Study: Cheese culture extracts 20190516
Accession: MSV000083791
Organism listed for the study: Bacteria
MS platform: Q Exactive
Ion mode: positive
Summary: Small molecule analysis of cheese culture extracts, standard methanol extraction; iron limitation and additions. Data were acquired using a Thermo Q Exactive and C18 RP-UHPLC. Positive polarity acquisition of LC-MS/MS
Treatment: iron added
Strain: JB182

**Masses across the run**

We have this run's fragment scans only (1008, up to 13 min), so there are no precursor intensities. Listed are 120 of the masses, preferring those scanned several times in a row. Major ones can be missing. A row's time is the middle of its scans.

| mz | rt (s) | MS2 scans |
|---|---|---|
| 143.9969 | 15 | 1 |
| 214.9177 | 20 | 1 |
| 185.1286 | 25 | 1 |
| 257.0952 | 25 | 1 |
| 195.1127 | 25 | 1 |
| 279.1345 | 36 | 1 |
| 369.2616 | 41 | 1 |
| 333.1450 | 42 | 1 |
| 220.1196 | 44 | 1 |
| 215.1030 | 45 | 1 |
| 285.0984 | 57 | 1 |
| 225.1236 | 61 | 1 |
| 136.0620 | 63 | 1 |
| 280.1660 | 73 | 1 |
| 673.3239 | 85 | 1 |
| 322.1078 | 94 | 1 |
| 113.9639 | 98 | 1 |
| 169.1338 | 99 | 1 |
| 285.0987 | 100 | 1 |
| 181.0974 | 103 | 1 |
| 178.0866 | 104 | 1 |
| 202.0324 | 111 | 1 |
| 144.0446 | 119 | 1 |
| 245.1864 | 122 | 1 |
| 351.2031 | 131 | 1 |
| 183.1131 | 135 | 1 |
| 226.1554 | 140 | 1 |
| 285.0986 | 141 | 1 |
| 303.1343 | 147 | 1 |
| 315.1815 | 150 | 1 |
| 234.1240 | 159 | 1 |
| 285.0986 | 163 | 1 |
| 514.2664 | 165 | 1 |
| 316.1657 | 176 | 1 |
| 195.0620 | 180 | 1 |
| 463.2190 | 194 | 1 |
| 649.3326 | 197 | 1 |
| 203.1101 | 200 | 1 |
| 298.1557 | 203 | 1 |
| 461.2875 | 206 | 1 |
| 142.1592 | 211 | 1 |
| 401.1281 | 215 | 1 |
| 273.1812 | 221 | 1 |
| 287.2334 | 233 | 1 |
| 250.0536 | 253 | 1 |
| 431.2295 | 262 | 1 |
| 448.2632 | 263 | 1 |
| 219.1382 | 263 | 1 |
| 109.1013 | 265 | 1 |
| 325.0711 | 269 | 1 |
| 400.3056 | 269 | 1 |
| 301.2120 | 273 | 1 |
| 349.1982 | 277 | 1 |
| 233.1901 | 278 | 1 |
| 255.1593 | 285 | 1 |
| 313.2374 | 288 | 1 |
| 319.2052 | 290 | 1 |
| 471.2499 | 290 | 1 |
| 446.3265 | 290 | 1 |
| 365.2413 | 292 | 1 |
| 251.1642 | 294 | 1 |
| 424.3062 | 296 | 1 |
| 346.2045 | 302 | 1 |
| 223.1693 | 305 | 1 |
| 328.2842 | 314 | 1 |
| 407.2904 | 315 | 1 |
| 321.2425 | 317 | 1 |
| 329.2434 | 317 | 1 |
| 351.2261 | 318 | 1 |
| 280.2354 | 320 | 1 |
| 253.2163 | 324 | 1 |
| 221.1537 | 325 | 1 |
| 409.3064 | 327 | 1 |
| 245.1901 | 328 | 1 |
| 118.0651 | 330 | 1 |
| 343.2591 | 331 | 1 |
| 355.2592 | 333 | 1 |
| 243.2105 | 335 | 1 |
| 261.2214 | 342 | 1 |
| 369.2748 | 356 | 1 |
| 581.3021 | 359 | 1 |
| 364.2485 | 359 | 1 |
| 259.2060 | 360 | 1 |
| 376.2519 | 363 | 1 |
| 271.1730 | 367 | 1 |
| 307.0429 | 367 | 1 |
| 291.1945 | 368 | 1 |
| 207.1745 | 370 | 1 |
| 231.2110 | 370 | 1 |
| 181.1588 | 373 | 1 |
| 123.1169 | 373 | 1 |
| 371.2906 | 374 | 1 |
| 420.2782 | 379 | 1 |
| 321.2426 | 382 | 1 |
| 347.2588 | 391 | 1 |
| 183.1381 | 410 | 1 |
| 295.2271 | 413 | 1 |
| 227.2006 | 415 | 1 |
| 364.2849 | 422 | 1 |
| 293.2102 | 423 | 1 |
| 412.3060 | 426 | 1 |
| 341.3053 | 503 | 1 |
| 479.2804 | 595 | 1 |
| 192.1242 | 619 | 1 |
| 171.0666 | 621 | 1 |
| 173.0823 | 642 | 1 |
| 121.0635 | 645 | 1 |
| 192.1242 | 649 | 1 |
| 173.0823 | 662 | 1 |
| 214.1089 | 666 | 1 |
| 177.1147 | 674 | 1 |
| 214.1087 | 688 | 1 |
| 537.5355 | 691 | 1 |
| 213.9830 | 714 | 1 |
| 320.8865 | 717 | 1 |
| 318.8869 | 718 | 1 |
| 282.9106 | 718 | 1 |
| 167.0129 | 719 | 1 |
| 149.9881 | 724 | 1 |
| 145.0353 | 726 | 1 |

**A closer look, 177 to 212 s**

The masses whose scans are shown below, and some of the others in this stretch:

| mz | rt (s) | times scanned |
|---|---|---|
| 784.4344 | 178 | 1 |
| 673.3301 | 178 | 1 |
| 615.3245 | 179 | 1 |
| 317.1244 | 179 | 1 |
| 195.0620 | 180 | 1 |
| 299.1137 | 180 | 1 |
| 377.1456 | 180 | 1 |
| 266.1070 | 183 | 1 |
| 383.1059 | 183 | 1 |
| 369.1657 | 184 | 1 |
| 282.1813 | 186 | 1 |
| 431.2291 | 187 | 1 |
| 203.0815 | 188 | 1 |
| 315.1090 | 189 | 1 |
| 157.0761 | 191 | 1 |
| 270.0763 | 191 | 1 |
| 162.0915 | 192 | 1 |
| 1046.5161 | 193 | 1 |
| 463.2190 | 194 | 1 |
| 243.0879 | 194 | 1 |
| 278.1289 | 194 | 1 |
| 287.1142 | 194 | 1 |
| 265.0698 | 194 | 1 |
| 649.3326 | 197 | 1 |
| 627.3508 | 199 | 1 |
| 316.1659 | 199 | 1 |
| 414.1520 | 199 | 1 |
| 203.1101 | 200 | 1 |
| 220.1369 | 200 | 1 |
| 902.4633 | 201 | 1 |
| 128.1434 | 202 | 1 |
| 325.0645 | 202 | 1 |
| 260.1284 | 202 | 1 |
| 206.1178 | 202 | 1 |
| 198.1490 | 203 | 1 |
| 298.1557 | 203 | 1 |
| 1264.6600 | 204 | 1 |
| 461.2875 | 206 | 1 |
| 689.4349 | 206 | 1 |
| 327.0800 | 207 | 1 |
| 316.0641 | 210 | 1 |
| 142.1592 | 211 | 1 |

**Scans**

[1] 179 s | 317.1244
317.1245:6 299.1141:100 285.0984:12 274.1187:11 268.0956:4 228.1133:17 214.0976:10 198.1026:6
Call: Assigned ions: 299.1141 C15H15N4O3+, 285.0984 C14H13N4O3+, 228.1133 C13H14N3O+. Likely formula C15H16N4O4 ([M+H]+, ion C15H17N4O4+). (p = 0.97) Class: Pteridines and derivatives.

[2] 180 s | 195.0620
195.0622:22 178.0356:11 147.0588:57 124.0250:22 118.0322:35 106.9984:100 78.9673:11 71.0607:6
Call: Assigned product ions: 178.0356 C6H12NOS2+, 147.0588 C5H11N2OS+, 124.0250 C3H10NS2+, 118.0322 C4H8NOS+, 106.9984 C3H7S2+, 78.9673 CH3S2+. Likely formula C6H14N2OS2 ([M+H]+, ion C6H15N2OS2+). (p = 0.99)

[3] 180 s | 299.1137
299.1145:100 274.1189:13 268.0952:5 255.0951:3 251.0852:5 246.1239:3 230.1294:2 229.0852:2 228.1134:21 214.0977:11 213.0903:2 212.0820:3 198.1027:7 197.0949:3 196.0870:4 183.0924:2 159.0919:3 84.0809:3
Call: Comes out with scan 1, and together they fit one molecule, C15H16N4O4, as [M+H]+ there and [M+H-H2O]+ here. That would make the ion C15H15N4O3+.

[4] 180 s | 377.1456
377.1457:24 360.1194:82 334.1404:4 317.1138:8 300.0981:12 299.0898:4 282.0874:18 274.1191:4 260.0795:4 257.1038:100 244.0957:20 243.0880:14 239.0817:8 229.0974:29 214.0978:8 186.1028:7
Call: Fragment formulas: 360.1194 C17H18N3O6+, 282.0874 C15H12N3O3+, 257.1038 C13H13N4O2+, 229.0974 C13H13N2O2+. [M+H]+ of C17H20N4O6, probably Riboflavin, Cc1cc2nc3c(=O)[nH]c(=O)nc-3n(CC(O)C(O)C(O)CO)c2cc1C. (p = 0.83).
Ranked candidates for C17H20N4O6 [M+H]+: Riboflavin, Cc1cc2nc3c(=O)[nH]c(=O)nc-3n(CC(O)C(O)C(O)CO)c2cc1C 83% | none of these 17%

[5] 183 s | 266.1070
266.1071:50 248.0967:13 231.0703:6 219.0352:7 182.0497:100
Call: Assigned product ions: 248.0967 C11H14N5S+, 231.0703 C11H11N4S+, 182.0497 C6H8N5S+. [M+H]+ of C11H15N5OS, probably CSc1nc(NCC=C(C)CO)c2[nH]cnc2n1. (p = 0.80). Class: Imidazopyrimidines.
Ranked candidates for C11H15N5OS [M+H]+: CSc1nc(NCC=C(C)CO)c2[nH]cnc2n1 80% | none of these 20%

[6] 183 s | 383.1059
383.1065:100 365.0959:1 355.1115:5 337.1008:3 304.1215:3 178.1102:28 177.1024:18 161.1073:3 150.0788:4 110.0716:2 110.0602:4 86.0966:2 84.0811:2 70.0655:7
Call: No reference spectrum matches. Candidate ion formulas, none certain: C20H19N2O4S+, score 0.83; C14H20N2NaO9+, score 0.15. Top candidate: [M+H]+ of C20H18N2O4S. If C20H19N2O4S+: assigned ions: 355.1115 C19H19N2O3S+, 337.1008 C19H17N2O2S+, 177.1024 C10H13N2O+, 161.1073 C10H13N2+, 110.0602 C6H8NO+, 70.0655 C4H8N+. Precursor loses CO to 355.1115, CH2O2 to 337.1008.

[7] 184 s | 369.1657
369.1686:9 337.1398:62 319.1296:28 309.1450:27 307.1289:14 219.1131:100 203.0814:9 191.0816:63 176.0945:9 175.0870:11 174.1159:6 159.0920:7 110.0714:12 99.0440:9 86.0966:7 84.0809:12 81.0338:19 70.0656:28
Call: Peaks explained: 219.1131 C12H15N2O2+, 191.0816 C10H11N2O2+. Likely formula C17H24N2O7 ([M+H]+, ion C17H25N2O7+). (p = 0.71).
Ranked candidates for C17H24N2O7 [M+H]+: COC(Cn1c(=O)c(=O)[nH]c2cc(C)c(C)cc21)C(O)C(O)C(O)CO (in silico) 12% | none of these 88%

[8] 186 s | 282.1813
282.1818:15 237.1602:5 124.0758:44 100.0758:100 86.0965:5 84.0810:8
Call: Peaks explained: 124.0758 C7H10NO+, 100.0758 C5H10NO+, 84.0810 C5H10N+. Likely formula C14H23N3O3 ([M+H]+, ion C14H24N3O3+). (p = 0.92).
Ranked candidates for C14H23N3O3 [M+H]+: CN(C)C1(Cc2cc(CN3CCOCC3)on2)COC1 21% | none of these 79%

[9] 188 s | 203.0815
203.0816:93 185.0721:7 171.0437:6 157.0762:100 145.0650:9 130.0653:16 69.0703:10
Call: Fragment formulas: 185.0721 C11H9N2O+, 157.0762 C10H9N2+, 145.0650 C10H9O+, 130.0653 C9H8N+. Ion formula C11H11N2O2+; adduct and structure open. (p = 1.00)

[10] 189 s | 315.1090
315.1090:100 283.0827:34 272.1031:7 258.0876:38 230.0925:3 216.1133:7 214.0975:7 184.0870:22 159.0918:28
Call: Peaks explained: 283.0827 C14H11N4O3+, 258.0876 C13H12N3O3+, 216.1133 C12H14N3O+, 214.0975 C12H12N3O+, 184.0870 C11H10N3+, 159.0918 C10H11N2+. Likely formula C15H14N4O4 ([M+H]+, ion C15H15N4O4+). (p = 0.97) Class: Pteridines and derivatives.

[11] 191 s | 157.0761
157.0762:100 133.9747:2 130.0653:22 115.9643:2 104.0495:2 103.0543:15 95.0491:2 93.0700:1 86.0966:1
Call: Fragment formulas: 130.0653 C9H8N+, 104.0495 C7H6N+, 103.0543 C8H7+. Ion formula C10H9N2+; adduct and structure open. (p = 1.00)

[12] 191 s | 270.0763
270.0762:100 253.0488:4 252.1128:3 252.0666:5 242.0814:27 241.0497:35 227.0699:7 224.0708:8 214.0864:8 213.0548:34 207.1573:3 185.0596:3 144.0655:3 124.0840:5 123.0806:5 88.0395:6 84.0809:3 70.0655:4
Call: Assigned ions: 242.0814 C14H12NO3+, 241.0497 C14H9O4+, 213.0548 C13H9O3+. Ion formula C15H12NO4+; adduct and structure open. (p = 0.99)

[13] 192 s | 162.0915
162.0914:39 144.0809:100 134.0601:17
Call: Assigned ions: 144.0809 C10H10N+, 134.0601 C8H8NO+. Likely formula C10H11NO ([M+H]+, ion C10H12NO+). (p = 0.95). Class: Indoles and derivatives.
Ranked candidates for C10H11NO [M+H]+: Indole-3-ethanol, OCCc1c[nH]c2ccccc12 31% | 2-(2H-isoindol-5-yl)ethanol, OCCc1ccc2c[nH]cc2c1 3% | none of these 66%

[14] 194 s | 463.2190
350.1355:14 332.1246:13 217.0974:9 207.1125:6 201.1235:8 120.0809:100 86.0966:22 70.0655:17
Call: Assigned product ions: 120.0809 C8H10N+, 86.0966 C5H12N+, 70.0655 C4H8N+. Likely formula C22H30N4O7 ([M+H]+, ion C22H31N4O7+). (p = 0.96). Class: Carboxylic acids and derivatives.
Ranked candidates for C22H30N4O7 [M+H]+: CCC(C)C1NC(=O)C(CC(=O)O)NC(=O)C(CO)NC(=O)C(Cc2ccccc2)NC1=O (in silico) 11% | CCC(C)C1NC(=O)C(Cc2ccccc2)NC(=O)C(CO)NC(=O)C(CC(=O)O)NC1=O (in silico) 9% | none of these 80%

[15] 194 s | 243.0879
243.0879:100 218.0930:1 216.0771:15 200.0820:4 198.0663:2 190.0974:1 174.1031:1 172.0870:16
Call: Fragments: 216.0771 C11H10N3O2+, 172.0870 C10H10N3+. Level 2: lumichrome | C12H10N4O2 | [M+H]+ | c1c(C)c(C)cc2nc3nc(O)nc(O)c3nc12

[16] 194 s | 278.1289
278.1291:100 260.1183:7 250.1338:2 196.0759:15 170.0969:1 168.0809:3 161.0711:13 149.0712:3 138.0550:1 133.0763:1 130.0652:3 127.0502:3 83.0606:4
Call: Fragment formulas: 260.1183 C17H14N3+, 196.0759 C13H10NO+, 168.0809 C12H10N+, 161.0711 C9H9N2O+, 130.0652 C9H8N+, 83.0606 C4H7N2+. Likely formula C17H15N3O ([M+H]+, ion C17H16N3O+). (p = 0.86)

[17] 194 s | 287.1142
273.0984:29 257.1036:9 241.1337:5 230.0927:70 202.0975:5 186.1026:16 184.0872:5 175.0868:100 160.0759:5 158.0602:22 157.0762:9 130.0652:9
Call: Assigned product ions: 273.0984 C13H13N4O3+, 230.0927 C12H12N3O2+, 175.0868 C10H11N2O+. Likely formula C14H14N4O3 ([M+H]+, ion C14H15N4O3+). (p = 0.94). Class: Pteridines and derivatives.
Ranked candidates for C14H14N4O3 [M+H]+: 10-(methoxymethyl)-7,8-dimethylbenzo[g]pteridine-2,4-dione, COCn1c2nc(=O)[nH]c(=O)c-2nc2cc(C)c(C)cc21 32% | 10-(2-hydroxyethyl)-7,8-dimethylbenzo[g]pteridine-2,4-dione, Cc1cc2nc3c(=O)[nH]c(=O)nc-3n(CCO)c2cc1C 8% | COCn1c(=O)nc(O)c2nc3cc(C)c(C)cc3nc21 (in silico) 4% | Cc1cc2c(cc1C)[n+]([O-])c1c(=O)n(C)c(=O)nc-1n2C 3% | none of these 53%

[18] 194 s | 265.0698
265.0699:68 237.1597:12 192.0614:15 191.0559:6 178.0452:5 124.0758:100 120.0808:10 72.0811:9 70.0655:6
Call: Comes out with scan 15, and together they fit one molecule, C12H10N4O2, as [M+H]+ there and [M+Na]+ here. That would make the ion C12H10N4NaO2+.

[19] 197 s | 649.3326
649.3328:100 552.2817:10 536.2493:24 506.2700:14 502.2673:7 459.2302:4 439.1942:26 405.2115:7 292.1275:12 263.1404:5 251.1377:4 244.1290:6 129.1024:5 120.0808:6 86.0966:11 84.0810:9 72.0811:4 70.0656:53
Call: Likely formula C32H46N6O7 ([M+Na]+, ion C32H46N6NaO7+). (p = 0.97).
Ranked candidates for C32H46N6O7 [M+Na]+: CCC(C)C(NC(=O)C1CCCN1C(=O)CNC(=O)C1CCCN1C(=O)C(N)Cc1ccccc1)C(=O)N1CCCC1C(=O)O (in silico) 8% | CCC(C)C(N)C(=O)N1CCCC1C(=O)N1CCCC1C(=O)NCC(=O)NC(Cc1ccccc1)C(=O)N1CCCC1C(=O)O (in silico) 4% | none of these 88%

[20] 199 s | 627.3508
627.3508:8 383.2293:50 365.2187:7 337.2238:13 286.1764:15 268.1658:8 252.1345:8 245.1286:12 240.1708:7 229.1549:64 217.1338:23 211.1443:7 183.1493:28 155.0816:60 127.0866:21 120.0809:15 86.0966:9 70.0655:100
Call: Comes out with scan 19, and together they fit one molecule, C32H46N6O7, as [M+Na]+ there and [M+H]+ here. Fragment formulas: 229.1549 C11H21N2O3+, 70.0655 C4H8N+. [M+H]+ of C32H46N6O7; probably Isoleucine, L-prolyl-phenylalanyl-prolylglycyl-prolyl-, CCC(C)C(NC(=O)C1CCCN1C(=O)CNC(=O)C1CCCN1C(=O)C(Cc1ccccc1)NC(=O)C1CCCN1)C(=O)O or a near isomer. (p = 0.74) Class: Polypeptides.

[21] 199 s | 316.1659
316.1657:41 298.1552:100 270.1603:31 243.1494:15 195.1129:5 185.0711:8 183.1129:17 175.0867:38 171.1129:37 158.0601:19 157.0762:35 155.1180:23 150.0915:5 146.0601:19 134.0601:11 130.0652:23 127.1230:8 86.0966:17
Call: [M+H]+ of C17H21N3O3; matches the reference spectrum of CC(C)CC1NC(=O)C2CC3(O)c4ccccc4NC3N2C1=O. Stereochemistry is not determined.

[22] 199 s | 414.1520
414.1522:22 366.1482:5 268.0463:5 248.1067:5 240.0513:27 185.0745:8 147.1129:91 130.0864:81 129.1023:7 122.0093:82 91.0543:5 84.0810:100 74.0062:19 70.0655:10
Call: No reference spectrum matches. Candidate ion formulas, none certain: C18H28N3O4S2+, score 0.65. Top candidate: [M+H]+ of C18H27N3O4S2. If C18H28N3O4S2+: fragment formulas: 240.0513 C11H14NOS2+, 147.1129 C6H15N2O2+, 130.0864 C6H12NO2+, 122.0093 C3H8NS2+, 84.0810 C5H10N+, 74.0062 C2H4NS+.

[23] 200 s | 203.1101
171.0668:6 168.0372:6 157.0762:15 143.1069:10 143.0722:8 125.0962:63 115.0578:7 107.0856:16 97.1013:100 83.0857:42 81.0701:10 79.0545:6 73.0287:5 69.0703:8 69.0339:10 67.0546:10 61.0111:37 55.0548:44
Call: Fragments: 125.0962 C8H13O+, 107.0856 C8H11+, 97.1013 C7H13+, 83.0857 C6H11+, 61.0111 C2H5S+, 55.0548 C4H7+. Ion formula C10H19O2S+; adduct and structure open. (p = 0.98)

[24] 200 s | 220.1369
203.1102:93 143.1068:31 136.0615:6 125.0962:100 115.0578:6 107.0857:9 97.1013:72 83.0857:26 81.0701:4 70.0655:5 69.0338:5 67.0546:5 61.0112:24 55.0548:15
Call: Assigned product ions: 203.1102 C10H19O2S+, 143.1068 C8H15O2+, 125.0962 C8H13O+, 97.1013 C7H13+. Ion formula C10H22NO2S+; adduct and structure open. (p = 0.96) Class: Lactones.

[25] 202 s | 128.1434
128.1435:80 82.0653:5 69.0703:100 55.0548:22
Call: Assigned ions: 69.0703 C5H9+, 55.0548 C4H7+. Ion formula C8H18N+; adduct and structure open. (p = 1.00)

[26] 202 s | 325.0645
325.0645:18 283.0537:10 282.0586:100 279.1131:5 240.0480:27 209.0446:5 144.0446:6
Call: Assigned ions: 283.0537 C15H11N2O2S+, 282.0586 C16H12NO2S+, 240.0480 C14H10NOS+. Tentative composition C17H13N2O3S+. (p = 0.61)

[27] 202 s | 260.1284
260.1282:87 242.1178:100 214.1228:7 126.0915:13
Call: Assigned product ions: 242.1178 C15H16NO2+, 214.1228 C14H16NO+, 126.0915 C7H12NO+. Ion formula C15H18NO3+; adduct and structure open. (p = 0.99)

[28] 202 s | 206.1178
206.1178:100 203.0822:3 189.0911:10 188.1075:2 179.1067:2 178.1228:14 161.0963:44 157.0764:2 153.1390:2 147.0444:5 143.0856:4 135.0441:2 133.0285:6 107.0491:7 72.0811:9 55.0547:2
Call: Fragments: 189.0911 C12H13O2+, 178.1228 C11H16NO+, 161.0963 C11H13O+, 133.0285 C8H5O2+, 107.0491 C7H7O+, 72.0811 C4H10N+. Ion formula C12H16NO2+; adduct and structure open. (p = 0.98)

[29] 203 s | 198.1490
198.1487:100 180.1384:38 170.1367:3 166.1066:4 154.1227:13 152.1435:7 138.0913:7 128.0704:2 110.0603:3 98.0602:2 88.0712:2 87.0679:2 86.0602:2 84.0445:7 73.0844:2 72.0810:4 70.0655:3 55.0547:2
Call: Fragment formulas: 180.1384 C11H18NO+, 154.1227 C9H16NO+, 152.1435 C10H18N+, 138.0913 C8H12NO+, 84.0445 C4H6NO+, 72.0810 C4H10N+. Ion formula C11H20NO2+; adduct and structure open. (p = 1.00)

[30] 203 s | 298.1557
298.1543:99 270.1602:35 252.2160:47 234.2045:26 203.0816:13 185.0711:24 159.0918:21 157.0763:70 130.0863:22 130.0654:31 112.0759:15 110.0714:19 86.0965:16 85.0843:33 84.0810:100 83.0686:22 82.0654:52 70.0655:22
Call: Elutes with scan 21, and the two masses fit one molecule, C17H21N3O3, as [M+H]+ there and [M+H-H2O]+ here. So this ion is probably C17H20N3O2+.

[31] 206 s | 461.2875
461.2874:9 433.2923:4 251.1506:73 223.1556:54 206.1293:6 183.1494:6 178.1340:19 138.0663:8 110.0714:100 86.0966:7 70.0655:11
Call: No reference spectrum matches. Candidate ion formulas, none certain: C23H37N6O4+, score 0.35. By mass alone: 138.0663 C6H8N3O+, 110.0714 C5H8N3+, 86.0966 C5H12N+, 70.0655 C4H8N+. Possible markers: 110.0714 (histidine immonium).

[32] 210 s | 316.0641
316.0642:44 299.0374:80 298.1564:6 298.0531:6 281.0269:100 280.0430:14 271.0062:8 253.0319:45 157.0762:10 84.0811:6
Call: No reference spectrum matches. Candidate ion formulas, none certain: C16H14NO4S+, score 0.82. If C16H14NO4S+: assigned product ions: 299.0374 C16H11O4S+, 281.0269 C16H9O3S+, 280.0430 C16H10NO2S+, 253.0319 C15H9O2S+. Precursor loses NH3 to 299.0374, H2O + NH3 to 281.0269, 2 H2O to 280.0430.

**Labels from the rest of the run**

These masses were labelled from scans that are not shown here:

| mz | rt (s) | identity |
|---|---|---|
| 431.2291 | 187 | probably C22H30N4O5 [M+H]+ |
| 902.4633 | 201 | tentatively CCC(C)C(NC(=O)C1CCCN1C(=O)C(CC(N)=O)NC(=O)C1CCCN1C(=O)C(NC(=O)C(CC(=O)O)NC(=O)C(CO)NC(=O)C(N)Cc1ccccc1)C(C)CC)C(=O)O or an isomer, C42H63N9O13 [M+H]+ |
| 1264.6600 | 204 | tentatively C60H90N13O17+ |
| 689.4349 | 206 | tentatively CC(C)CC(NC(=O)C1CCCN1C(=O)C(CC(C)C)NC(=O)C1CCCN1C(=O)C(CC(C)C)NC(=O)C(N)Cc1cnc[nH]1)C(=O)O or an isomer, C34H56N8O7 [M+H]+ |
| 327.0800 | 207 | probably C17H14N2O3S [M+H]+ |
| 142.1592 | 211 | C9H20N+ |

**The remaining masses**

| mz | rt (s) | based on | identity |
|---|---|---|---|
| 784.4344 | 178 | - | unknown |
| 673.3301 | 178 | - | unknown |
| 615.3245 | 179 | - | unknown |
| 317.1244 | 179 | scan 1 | probably C15H16N4O4 [M+H]+ |
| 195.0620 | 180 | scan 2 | probably C6H14N2OS2 [M+H]+ |
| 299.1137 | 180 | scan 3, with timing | probably [M+H-H2O]+ of the molecule that gives 317.1244 (C15H16N4O4) |
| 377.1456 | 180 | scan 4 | likely Riboflavin, C17H20N4O6 [M+H]+ |
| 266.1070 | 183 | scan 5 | likely CSc1nc(NCC=C(C)CO)c2[nH]cnc2n1, C11H15N5OS [M+H]+ |
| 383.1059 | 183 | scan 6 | unknown |
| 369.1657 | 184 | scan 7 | probably C17H24N2O7 [M+H]+ |
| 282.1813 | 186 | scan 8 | probably C14H23N3O3 [M+H]+ |
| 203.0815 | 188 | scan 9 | C11H11N2O2+ |
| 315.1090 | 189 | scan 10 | probably C15H14N4O4 [M+H]+ |
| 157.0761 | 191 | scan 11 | C10H9N2+ |
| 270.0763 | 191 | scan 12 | C15H12NO4+ |
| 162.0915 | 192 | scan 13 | probably C10H11NO [M+H]+ |
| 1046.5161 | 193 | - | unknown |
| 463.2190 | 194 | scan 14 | probably C22H30N4O7 [M+H]+ |
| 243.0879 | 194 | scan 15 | putatively lumichrome, C12H10N4O2 [M+H]+ |
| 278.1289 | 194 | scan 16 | probably C17H15N3O [M+H]+ |
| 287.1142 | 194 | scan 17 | probably C14H14N4O3 [M+H]+ |
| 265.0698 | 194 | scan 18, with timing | probably [M+Na]+ of the molecule that gives 243.0879 (putatively lumichrome) |
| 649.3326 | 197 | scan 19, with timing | probably [M+Na]+ of the molecule that gives 627.3508 (C32H46N6O7) |
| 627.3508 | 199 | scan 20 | likely Isoleucine, L-prolyl-phenylalanyl-prolylglycyl-prolyl- or an isomer, C32H46N6O7 [M+H]+ |
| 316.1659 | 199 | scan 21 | putatively CC(C)CC1NC(=O)C2CC3(O)c4ccccc4NC3N2C1=O or an isomer, C17H21N3O3 [M+H]+ |
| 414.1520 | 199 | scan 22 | unknown |
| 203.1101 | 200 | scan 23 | C10H19O2S+ |
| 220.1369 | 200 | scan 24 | C10H22NO2S+ |
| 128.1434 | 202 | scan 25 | C8H18N+ |
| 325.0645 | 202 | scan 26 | tentatively C17H13N2O3S+ |
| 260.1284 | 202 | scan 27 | C15H18NO3+ |
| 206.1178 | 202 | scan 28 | C12H16NO2+ |
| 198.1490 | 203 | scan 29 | C11H20NO2+ |
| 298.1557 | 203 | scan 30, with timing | probably [M+H-H2O]+ of the molecule that gives 316.1659 (putatively CC(C)CC1NC(=O)C2CC3(O)c4ccccc4NC3N2C1=O or an isomer) |
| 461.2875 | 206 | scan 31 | unknown |
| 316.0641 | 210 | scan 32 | unknown |

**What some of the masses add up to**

- At 179 s, 2 masses probably come from one molecule, C15H16N4O4: 317.1244 [M+H]+ and 299.1137 [M+H-H2O]+.
- At 194 s, 2 masses probably come from one molecule, putatively lumichrome (C12H10N4O2): 243.0879 [M+H]+ and 265.0698 [M+Na]+.
- At 199 s, 2 masses probably come from one molecule, likely Isoleucine, L-prolyl-phenylalanyl-prolylglycyl-prolyl- or an isomer (C32H46N6O7): 627.3508 [M+H]+ and 649.3326 [M+Na]+.
- At 199 s, 2 masses probably come from one molecule, putatively CC(C)CC1NC(=O)C2CC3(O)c4ccccc4NC3N2C1=O or an isomer (C17H21N3O3): 316.1659 [M+H]+ and 298.1557 [M+H-H2O]+.